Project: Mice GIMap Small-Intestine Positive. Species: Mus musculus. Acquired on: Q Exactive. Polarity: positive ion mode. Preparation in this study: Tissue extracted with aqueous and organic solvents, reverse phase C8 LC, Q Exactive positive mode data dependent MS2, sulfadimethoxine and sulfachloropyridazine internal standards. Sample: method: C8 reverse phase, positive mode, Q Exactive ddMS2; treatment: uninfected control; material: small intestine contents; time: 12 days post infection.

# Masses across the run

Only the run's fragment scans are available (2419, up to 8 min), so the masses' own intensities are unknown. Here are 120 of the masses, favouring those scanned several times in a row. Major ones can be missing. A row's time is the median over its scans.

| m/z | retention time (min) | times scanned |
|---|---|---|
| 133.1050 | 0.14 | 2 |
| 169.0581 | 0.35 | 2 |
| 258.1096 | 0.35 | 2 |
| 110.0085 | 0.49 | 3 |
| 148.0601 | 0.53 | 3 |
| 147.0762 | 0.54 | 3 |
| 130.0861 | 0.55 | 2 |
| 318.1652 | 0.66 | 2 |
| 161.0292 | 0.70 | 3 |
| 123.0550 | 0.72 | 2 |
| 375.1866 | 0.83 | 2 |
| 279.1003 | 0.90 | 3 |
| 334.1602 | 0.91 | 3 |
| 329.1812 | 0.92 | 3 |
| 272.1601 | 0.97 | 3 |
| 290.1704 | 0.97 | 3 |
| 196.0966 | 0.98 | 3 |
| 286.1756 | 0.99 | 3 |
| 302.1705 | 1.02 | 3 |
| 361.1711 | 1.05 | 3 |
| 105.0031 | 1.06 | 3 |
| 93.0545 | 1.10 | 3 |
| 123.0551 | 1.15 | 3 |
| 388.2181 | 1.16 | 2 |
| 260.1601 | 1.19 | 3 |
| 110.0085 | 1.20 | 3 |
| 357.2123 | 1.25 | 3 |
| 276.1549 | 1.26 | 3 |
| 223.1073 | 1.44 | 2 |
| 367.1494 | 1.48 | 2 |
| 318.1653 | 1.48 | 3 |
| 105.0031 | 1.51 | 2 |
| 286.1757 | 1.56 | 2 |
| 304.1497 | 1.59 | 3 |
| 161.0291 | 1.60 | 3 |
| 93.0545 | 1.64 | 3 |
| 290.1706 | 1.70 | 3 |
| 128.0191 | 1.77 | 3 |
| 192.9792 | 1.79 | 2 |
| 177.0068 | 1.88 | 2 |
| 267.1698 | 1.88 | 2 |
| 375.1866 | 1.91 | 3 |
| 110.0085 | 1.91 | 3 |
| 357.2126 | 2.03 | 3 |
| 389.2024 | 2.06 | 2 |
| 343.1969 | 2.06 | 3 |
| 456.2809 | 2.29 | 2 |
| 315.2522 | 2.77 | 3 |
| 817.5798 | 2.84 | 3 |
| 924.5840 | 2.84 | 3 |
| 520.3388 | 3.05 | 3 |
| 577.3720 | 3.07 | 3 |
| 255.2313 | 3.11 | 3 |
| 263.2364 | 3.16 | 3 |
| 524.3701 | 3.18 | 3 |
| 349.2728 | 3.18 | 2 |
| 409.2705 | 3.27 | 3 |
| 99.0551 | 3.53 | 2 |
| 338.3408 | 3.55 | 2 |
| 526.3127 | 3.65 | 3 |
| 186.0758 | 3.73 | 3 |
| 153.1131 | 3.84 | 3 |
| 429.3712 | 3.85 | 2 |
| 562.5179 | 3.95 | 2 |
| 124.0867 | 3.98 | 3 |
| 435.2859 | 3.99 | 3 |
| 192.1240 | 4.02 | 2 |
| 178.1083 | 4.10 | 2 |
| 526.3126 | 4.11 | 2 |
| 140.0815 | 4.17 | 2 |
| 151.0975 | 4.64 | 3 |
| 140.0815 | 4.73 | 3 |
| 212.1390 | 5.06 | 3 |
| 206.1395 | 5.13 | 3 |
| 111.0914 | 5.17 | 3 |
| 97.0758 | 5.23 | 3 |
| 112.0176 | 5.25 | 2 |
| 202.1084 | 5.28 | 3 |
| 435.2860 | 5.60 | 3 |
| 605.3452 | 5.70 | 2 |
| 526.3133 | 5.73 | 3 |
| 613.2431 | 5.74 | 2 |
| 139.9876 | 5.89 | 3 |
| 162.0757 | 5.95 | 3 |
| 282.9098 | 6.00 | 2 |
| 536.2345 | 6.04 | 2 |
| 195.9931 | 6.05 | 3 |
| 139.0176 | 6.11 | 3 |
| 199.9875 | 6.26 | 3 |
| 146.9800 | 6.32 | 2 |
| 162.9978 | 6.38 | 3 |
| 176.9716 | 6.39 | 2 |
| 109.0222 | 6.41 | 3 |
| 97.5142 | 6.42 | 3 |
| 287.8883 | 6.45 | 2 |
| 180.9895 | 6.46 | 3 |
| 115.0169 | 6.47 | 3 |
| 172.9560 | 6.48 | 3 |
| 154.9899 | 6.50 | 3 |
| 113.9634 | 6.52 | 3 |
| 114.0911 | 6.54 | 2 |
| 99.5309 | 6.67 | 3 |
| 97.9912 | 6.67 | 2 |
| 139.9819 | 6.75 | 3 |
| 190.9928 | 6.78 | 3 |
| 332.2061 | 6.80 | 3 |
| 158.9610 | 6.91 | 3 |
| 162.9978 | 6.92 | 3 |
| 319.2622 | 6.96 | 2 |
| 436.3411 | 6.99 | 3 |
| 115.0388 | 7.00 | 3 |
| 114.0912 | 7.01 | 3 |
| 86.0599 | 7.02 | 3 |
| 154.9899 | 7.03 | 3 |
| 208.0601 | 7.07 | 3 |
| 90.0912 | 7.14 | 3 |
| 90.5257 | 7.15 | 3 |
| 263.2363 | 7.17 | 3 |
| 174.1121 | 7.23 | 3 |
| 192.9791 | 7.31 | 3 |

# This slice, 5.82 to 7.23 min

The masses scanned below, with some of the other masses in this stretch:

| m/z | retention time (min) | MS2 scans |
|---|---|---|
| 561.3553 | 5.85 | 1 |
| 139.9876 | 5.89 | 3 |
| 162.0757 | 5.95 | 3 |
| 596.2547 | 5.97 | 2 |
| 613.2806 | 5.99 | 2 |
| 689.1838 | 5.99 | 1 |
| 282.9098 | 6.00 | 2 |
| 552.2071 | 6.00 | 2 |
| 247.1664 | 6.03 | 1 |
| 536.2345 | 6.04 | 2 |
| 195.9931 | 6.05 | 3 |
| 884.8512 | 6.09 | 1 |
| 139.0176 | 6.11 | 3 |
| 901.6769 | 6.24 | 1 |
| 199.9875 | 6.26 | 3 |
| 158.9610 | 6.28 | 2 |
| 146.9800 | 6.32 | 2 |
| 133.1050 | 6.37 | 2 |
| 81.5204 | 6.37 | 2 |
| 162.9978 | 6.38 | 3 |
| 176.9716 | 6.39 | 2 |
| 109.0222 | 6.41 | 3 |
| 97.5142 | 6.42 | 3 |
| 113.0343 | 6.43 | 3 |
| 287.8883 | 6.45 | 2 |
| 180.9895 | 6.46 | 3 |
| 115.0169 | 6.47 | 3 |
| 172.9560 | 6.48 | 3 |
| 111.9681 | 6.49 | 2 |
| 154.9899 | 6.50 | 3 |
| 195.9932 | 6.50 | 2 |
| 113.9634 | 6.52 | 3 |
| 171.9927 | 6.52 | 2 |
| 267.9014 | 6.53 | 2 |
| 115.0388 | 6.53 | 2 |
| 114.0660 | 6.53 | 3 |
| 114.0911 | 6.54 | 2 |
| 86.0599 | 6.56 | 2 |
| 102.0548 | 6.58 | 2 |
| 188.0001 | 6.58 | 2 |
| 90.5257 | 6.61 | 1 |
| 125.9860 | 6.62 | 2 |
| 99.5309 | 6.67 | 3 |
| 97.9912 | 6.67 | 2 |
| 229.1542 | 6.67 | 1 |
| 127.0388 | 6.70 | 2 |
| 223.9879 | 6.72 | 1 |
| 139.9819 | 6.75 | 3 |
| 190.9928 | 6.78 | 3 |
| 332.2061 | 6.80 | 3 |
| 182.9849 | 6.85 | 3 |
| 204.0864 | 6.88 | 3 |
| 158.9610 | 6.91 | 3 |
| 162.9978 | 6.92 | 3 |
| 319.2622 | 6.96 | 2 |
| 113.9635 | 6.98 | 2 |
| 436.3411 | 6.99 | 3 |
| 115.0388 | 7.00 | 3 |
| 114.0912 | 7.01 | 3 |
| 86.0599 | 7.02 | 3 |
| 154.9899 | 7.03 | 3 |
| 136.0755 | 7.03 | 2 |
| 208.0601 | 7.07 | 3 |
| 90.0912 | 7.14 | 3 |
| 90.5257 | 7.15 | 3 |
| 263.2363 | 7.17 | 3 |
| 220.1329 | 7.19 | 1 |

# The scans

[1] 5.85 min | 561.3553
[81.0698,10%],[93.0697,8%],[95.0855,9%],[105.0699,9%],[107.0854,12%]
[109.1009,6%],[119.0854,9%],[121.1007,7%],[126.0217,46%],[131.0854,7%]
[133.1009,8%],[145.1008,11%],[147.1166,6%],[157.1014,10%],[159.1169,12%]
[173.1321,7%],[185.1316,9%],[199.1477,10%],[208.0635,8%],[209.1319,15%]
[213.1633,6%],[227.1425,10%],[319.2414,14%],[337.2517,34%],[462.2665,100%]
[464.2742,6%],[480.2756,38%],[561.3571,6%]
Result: Ion formula probably C28H53N2O7S+. (p = 0.60).
Peak assignments:
  561.3571: precursor
  480.2756: C26H42NO5S+
  462.2665: C26H40NO4S+
  337.2517: C16H37N2O3S+
  319.2414: C16H35N2O2S+
  227.1425: C16H19O+
  213.1633: C16H21+
  208.0635: C7H14NO4S+
  199.1477: C15H19+
  185.1316: C14H17+
  173.1321: C13H17+
  159.1169: C12H15+
  157.1014: C12H13+
  147.1166: C11H15+
  145.1008: C11H13+
  133.1009: C10H13+
  131.0854: C10H11+
  126.0217: C2H8NO3S+
  121.1007: C9H13+
  119.0854: C9H11+
  109.1009: C8H13+
  107.0854: C8H11+
  105.0699: C8H9+
  95.0855: C7H11+
  93.0697: C7H9+
  81.0698: C6H9+

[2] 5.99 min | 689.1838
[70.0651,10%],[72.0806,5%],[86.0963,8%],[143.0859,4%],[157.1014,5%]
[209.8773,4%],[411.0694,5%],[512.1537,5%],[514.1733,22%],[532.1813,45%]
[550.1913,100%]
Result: Fragments with one fitting formula: 86.0963 C5H12N+, 72.0806 C4H10N+, 70.0651 C4H8N+.

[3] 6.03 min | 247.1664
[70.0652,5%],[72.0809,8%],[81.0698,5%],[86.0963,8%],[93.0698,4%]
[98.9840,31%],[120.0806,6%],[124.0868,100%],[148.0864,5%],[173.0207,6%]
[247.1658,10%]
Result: Ion formula probably C12H19N6+. (p = 0.84).
Peak assignments:
  247.1658: precursor
  148.0864: C8H10N3+ (C4H9N3 lost)
  124.0868: C6H10N3+
  120.0806: C8H10N+
  93.0698: C7H9+
  86.0963: C5H12N+
  81.0698: C6H9+
  72.0809: C4H10N+
  70.0652: C4H8N+

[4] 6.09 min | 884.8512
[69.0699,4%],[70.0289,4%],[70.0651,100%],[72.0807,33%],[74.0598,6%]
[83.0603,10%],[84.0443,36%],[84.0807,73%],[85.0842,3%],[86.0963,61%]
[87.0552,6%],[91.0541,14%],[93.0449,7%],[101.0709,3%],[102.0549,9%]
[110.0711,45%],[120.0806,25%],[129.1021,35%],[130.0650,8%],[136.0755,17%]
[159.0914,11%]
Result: Fragments with one fitting formula: 159.0914 C10H11N2+, 136.0755 C8H10NO+, 130.0650 C9H8N+, 129.1021 C6H13N2O+, 120.0806 C8H10N+, 110.0711 C5H8N3+, 102.0549 C4H8NO2+, 93.0449 C5H5N2+, 91.0541 C7H7+, 87.0552 C3H7N2O+, 86.0963 C5H12N+, 84.0807 C5H10N+, 84.0443 C4H6NO+, 83.0603 C4H7N2+, 74.0598 C3H8NO+, 72.0807 C4H10N+, 70.0651 C4H8N+. Possible markers: 136.0755 (tyrosine immonium), 120.0806 (phenylalanine immonium), 110.0711 (histidine immonium).

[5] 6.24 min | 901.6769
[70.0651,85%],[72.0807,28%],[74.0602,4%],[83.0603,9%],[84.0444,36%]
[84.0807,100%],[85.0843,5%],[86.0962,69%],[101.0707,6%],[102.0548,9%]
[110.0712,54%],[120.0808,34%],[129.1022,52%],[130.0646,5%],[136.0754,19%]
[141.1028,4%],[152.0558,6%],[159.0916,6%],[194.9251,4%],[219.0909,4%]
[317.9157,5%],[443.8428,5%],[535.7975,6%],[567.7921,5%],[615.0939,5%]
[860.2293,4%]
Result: Fragments with one fitting formula: 159.0916 C10H11N2+, 136.0754 C8H10NO+, 129.1022 C6H13N2O+, 120.0808 C8H10N+, 110.0712 C5H8N3+, 102.0548 C4H8NO2+, 101.0707 C4H9N2O+, 86.0962 C5H12N+, 84.0807 C5H10N+, 84.0444 C4H6NO+, 83.0603 C4H7N2+, 72.0807 C4H10N+, 70.0651 C4H8N+. Possible markers: 136.0754 (tyrosine immonium), 120.0808 (phenylalanine immonium), 110.0712 (histidine immonium).

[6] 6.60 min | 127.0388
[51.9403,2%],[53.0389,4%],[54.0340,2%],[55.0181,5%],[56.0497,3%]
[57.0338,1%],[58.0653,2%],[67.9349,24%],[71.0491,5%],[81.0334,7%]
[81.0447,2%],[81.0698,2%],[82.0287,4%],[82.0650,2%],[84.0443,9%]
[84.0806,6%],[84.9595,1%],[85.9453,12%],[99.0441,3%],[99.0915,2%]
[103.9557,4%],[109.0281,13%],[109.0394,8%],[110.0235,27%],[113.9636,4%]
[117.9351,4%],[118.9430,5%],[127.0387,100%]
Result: Losses from the precursor: H2O to 109.0281, CO to 99.0441, CH2O2 to 81.0334, C2H2O3 to 53.0389. Fragments with one fitting formula: 109.0281 C6H5O2+, 99.0441 C5H7O2+, 82.0287 C4H4NO+, 81.0447 C4H5N2+, 81.0334 C5H5O+, 71.0491 C4H7O+, 57.0338 C3H5O+, 55.0181 C3H3O+, 54.0340 C3H4N+, 53.0389 C4H5+.

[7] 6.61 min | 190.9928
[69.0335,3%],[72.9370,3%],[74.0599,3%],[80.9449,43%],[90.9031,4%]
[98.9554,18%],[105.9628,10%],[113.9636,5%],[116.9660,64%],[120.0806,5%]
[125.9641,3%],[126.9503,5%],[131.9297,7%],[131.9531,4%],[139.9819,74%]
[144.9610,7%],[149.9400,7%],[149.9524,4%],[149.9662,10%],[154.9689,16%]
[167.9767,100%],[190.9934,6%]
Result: Reads as inorganic or metal-containing ion. (p = 0.80)

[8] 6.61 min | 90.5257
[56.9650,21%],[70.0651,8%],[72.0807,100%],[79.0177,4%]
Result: No confident match or formula.

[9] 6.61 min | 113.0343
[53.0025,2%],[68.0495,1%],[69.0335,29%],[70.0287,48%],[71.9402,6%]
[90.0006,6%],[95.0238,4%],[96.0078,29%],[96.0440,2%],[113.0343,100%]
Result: Tentatively Uracil, O=c1cc[nH]c(=O)[nH]1 or a related isomer (C4H4N2O2, [M+H]+). (p = 0.58). Class: Diazines.
Peak assignments:
  113.0343: precursor
  96.0078: C4H2NO2+ (NH3 lost)
  95.0238: C4H3N2O+ (H2O lost)
  70.0287: C3H4NO+ (HNCO lost)
Possible structures for C4H4N2O2 [M+H]+ (probability):
  Uracil, O=c1cc[nH]c(=O)[nH]1 41%
  other 59%

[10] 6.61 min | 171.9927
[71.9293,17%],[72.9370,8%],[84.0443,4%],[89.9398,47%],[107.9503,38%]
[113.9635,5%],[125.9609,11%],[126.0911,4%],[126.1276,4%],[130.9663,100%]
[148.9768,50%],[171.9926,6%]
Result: Reads as inorganic or metal-containing ion. (p = 0.80)

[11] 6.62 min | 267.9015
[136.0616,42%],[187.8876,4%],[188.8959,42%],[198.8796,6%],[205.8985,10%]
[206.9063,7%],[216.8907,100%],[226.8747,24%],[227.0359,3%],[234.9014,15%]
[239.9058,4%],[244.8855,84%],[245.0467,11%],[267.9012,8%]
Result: Reads as inorganic or metal-containing ion. (p = 0.80)

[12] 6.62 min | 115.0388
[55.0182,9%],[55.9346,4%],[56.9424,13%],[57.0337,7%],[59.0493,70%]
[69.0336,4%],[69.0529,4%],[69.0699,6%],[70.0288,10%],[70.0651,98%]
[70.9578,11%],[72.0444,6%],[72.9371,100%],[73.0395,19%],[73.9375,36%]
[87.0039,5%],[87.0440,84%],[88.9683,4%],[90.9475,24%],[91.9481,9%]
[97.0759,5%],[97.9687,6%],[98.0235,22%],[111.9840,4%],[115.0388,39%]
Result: Losses from the precursor: CO to 87.0440. Fragments with one fitting formula: 87.0440 C4H7O2+, 73.0395 C2H5N2O+, 70.0288 C3H4NO+, 59.0493 C3H7O+, 57.0337 C3H5O+, 55.0182 C3H3O+.

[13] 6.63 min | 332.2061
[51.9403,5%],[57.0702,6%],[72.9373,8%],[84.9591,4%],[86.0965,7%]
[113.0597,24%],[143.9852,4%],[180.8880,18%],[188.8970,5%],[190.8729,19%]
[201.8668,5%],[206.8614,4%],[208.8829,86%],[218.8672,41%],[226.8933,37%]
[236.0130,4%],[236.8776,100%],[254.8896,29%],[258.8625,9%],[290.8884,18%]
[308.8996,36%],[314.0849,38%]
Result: Fragments with one fitting formula: 113.0597 C6H9O2+, 86.0965 C5H12N+, 57.0702 C4H9+.

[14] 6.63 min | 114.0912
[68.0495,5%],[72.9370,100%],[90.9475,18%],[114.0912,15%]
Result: Ion formula probably C6H12NO+. May be an in-source fragment. Some main peaks are unassigned, so the spectrum may be mixed.

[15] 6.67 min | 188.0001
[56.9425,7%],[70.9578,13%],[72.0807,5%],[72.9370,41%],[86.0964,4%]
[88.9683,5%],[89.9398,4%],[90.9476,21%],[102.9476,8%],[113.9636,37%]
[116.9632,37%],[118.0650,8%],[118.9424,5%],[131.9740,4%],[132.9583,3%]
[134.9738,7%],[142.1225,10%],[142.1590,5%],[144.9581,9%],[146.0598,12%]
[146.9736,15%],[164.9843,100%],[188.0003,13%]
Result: Reads as inorganic or metal-containing ion. (p = 0.80)

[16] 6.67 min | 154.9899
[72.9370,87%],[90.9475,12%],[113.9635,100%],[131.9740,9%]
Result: Reads as inorganic or metal-containing ion. (p = 0.80)

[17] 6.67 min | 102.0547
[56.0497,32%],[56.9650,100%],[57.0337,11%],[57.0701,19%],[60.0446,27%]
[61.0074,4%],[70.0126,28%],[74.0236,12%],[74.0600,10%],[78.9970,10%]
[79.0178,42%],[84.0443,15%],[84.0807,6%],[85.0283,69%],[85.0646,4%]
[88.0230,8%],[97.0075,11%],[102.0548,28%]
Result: Ion formula probably C4H8NO2+.

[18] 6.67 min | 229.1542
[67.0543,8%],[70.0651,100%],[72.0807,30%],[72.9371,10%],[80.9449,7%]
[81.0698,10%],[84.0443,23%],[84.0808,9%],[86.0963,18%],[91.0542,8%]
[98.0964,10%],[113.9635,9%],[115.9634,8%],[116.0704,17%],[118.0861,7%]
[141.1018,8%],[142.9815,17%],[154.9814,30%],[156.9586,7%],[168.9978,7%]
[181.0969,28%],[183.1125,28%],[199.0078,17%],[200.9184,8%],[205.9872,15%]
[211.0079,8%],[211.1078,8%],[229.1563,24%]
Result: C11H21N2O3+; most likely C11H20N2O3 as [M+H]+. No structure assigned. (p = 0.77). Class: Carboxylic acids and derivatives.
Peak assignments:
  229.1563: precursor
  183.1125: C9H15N2O2+ (C2H6O lost)
  181.0969: C9H13N2O2+
  141.1018: C7H13N2O+ (C4H8O2 lost)
  118.0861: C5H12NO2+
  116.0704: C5H10NO2+
  98.0964: C6H12N+
  91.0542: C7H7+
  86.0963: C5H12N+
  84.0808: C5H10N+
  84.0443: C4H6NO+
  81.0698: C6H9+
  72.0807: C4H10N+
  70.0651: C4H8N+
  67.0543: C5H7+

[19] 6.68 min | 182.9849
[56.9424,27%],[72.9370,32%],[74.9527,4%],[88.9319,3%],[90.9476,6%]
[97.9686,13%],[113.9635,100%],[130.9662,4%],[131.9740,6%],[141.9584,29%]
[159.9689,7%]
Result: Reads as inorganic or metal-containing ion. (p = 0.80)

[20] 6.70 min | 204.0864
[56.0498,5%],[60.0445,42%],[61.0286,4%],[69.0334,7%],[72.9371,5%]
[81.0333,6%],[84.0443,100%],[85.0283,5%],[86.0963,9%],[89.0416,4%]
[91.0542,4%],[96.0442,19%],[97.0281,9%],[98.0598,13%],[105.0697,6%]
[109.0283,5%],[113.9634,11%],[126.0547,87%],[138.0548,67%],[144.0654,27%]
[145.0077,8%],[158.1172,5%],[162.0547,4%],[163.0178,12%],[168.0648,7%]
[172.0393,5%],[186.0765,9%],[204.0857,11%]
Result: Tentatively N-acetylglucosamine, CC(=O)NC1C(O)OC(CO)C(O)C1O (C8H15NO6, [M+H-H2O]+). (p = 0.57). Class: Organooxygen compounds.
Peak assignments:
  204.0857: precursor
  186.0765: C8H12NO4+ (H2O lost)
  168.0648: C8H10NO3+ (2 H2O lost)
  144.0654: C6H10NO3+ (C2H4O2 lost)
  138.0548: C7H8NO2+
  126.0547: C6H8NO2+ (C2H6O3 lost)
  109.0283: C6H5O2+
  98.0598: C5H8NO+
  97.0281: C5H5O2+
  96.0442: C5H6NO+
  91.0542: C7H7+
  86.0963: C5H12N+
  85.0283: C4H5O2+
  84.0443: C4H6NO+
  81.0333: C5H5O+
  69.0334: C4H5O+
  61.0286: C2H5O2+
  60.0445: C2H6NO+
  56.0498: C3H6N+
Possible structures (probability):
  N-acetylglucosamine, CC(=O)NC1C(O)OC(CO)C(O)C1O as [M+H-H2O]+ 57%
  N-Acetyl-glucopyranosylamine, CC(=O)NC1OC(CO)C(O)C(O)C1O as [M+H-H2O]+ 10%
  CC1=NC2C(O1)OC(CO)C(O)C2O as [M+H]+ 4%
  other 29%

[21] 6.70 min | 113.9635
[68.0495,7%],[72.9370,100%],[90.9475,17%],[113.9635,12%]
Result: Reads as iron adduct ion (FeC2H4NO+). (p = 0.97)

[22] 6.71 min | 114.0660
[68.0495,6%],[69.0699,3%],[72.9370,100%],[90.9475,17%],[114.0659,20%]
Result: Ion formula probably C4H8N3O+. Some main peaks are unassigned, so the spectrum may be mixed.

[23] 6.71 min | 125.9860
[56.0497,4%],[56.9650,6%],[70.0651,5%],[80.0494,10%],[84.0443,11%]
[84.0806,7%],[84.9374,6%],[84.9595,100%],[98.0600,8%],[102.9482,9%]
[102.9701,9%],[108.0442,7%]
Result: Reads as calcium adduct ion (CaC3H4NO2+). (p = 0.65)

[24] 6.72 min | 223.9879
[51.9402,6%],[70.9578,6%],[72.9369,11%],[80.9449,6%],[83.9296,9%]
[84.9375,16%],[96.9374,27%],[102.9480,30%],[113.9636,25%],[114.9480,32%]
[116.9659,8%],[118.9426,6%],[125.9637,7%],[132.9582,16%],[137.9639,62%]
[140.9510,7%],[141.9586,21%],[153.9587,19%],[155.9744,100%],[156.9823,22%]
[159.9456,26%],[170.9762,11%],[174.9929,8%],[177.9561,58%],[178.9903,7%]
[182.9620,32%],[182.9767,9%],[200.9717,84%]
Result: Reads as inorganic or metal-containing ion. This scan alone may not settle the call. (p = 0.78)

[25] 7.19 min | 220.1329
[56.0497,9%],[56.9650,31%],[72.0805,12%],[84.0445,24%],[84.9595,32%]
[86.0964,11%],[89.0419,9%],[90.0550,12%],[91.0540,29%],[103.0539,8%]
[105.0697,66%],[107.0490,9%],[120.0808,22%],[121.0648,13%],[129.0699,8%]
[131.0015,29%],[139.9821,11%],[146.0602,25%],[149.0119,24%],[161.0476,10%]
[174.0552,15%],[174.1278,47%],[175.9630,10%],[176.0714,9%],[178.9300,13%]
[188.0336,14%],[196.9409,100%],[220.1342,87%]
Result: Composition C13H18NO2+; not identified further.

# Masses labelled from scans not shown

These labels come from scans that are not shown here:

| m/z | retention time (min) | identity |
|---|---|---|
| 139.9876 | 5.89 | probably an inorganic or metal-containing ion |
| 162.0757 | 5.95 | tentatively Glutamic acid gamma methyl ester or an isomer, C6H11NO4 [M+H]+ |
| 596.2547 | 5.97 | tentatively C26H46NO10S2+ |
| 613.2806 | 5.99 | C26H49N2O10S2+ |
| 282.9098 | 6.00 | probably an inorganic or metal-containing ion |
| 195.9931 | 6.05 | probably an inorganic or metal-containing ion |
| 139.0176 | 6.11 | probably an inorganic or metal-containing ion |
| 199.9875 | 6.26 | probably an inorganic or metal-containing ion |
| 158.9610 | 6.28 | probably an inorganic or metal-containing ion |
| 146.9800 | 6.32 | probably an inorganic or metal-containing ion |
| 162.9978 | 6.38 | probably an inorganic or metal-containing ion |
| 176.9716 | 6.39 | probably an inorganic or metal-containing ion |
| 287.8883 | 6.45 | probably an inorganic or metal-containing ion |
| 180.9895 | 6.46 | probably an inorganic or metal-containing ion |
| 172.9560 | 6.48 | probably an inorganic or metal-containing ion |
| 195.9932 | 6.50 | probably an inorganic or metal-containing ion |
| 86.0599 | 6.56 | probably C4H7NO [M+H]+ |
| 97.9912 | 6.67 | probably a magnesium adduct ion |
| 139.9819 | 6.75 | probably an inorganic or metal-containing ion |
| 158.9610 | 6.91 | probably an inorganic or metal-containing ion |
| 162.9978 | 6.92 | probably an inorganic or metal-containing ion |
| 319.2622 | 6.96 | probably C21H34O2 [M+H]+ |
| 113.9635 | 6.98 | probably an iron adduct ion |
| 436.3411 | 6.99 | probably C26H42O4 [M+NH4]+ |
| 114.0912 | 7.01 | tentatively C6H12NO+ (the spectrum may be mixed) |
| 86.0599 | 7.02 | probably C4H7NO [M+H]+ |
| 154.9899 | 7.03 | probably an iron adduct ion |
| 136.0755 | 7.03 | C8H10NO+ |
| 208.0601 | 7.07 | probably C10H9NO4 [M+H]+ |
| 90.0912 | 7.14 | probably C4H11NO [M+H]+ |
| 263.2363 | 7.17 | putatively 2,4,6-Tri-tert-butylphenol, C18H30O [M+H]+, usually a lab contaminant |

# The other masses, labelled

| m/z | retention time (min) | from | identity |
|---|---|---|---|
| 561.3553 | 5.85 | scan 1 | tentatively C28H53N2O7S+ |
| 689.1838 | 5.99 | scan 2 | not assigned |
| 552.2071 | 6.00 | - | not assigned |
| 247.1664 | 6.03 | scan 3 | tentatively C12H19N6+ |
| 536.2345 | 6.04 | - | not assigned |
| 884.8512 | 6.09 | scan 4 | not assigned |
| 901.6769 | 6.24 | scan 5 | not assigned |
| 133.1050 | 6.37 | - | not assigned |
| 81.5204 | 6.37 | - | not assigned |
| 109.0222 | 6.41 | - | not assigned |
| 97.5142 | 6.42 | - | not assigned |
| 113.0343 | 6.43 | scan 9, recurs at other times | tentatively Uracil or an isomer, C4H4N2O2 [M+H]+ (perhaps background, or a peak's tail) |
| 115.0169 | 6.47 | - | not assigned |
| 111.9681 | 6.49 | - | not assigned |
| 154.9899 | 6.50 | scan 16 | probably an inorganic or metal-containing ion |
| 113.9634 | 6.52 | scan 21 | probably an iron adduct ion |
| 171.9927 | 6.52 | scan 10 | probably an inorganic or metal-containing ion |
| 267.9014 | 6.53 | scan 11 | probably an inorganic or metal-containing ion |
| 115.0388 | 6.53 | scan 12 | not assigned |
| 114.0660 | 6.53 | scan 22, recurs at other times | tentatively C4H8N3O+ (the spectrum may be mixed) (perhaps background, or a peak's tail) |
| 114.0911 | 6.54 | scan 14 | tentatively C6H12NO+ (the spectrum may be mixed) |
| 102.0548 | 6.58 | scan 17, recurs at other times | tentatively C4H8NO2+ (perhaps background, or a peak's tail) |
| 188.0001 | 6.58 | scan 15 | probably an inorganic or metal-containing ion |
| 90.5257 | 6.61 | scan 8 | not assigned |
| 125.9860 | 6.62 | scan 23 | probably a calcium adduct ion |
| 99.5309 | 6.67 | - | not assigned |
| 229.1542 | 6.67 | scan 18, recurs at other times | probably C11H20N2O3 [M+H]+ (perhaps background, or a peak's tail) |
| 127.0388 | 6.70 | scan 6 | not assigned |
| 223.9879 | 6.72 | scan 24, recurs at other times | probably an inorganic or metal-containing ion (perhaps background, or a peak's tail) |
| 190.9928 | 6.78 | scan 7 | probably an inorganic or metal-containing ion |
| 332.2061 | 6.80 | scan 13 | not assigned |
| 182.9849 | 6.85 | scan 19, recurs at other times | probably an inorganic or metal-containing ion (perhaps background, or a peak's tail) |
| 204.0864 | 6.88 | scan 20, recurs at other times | tentatively N-acetylglucosamine, C8H15NO6 [M+H-H2O]+ (perhaps background, or a peak's tail) |
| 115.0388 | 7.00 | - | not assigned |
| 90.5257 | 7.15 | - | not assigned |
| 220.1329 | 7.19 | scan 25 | probably C13H18NO2+ |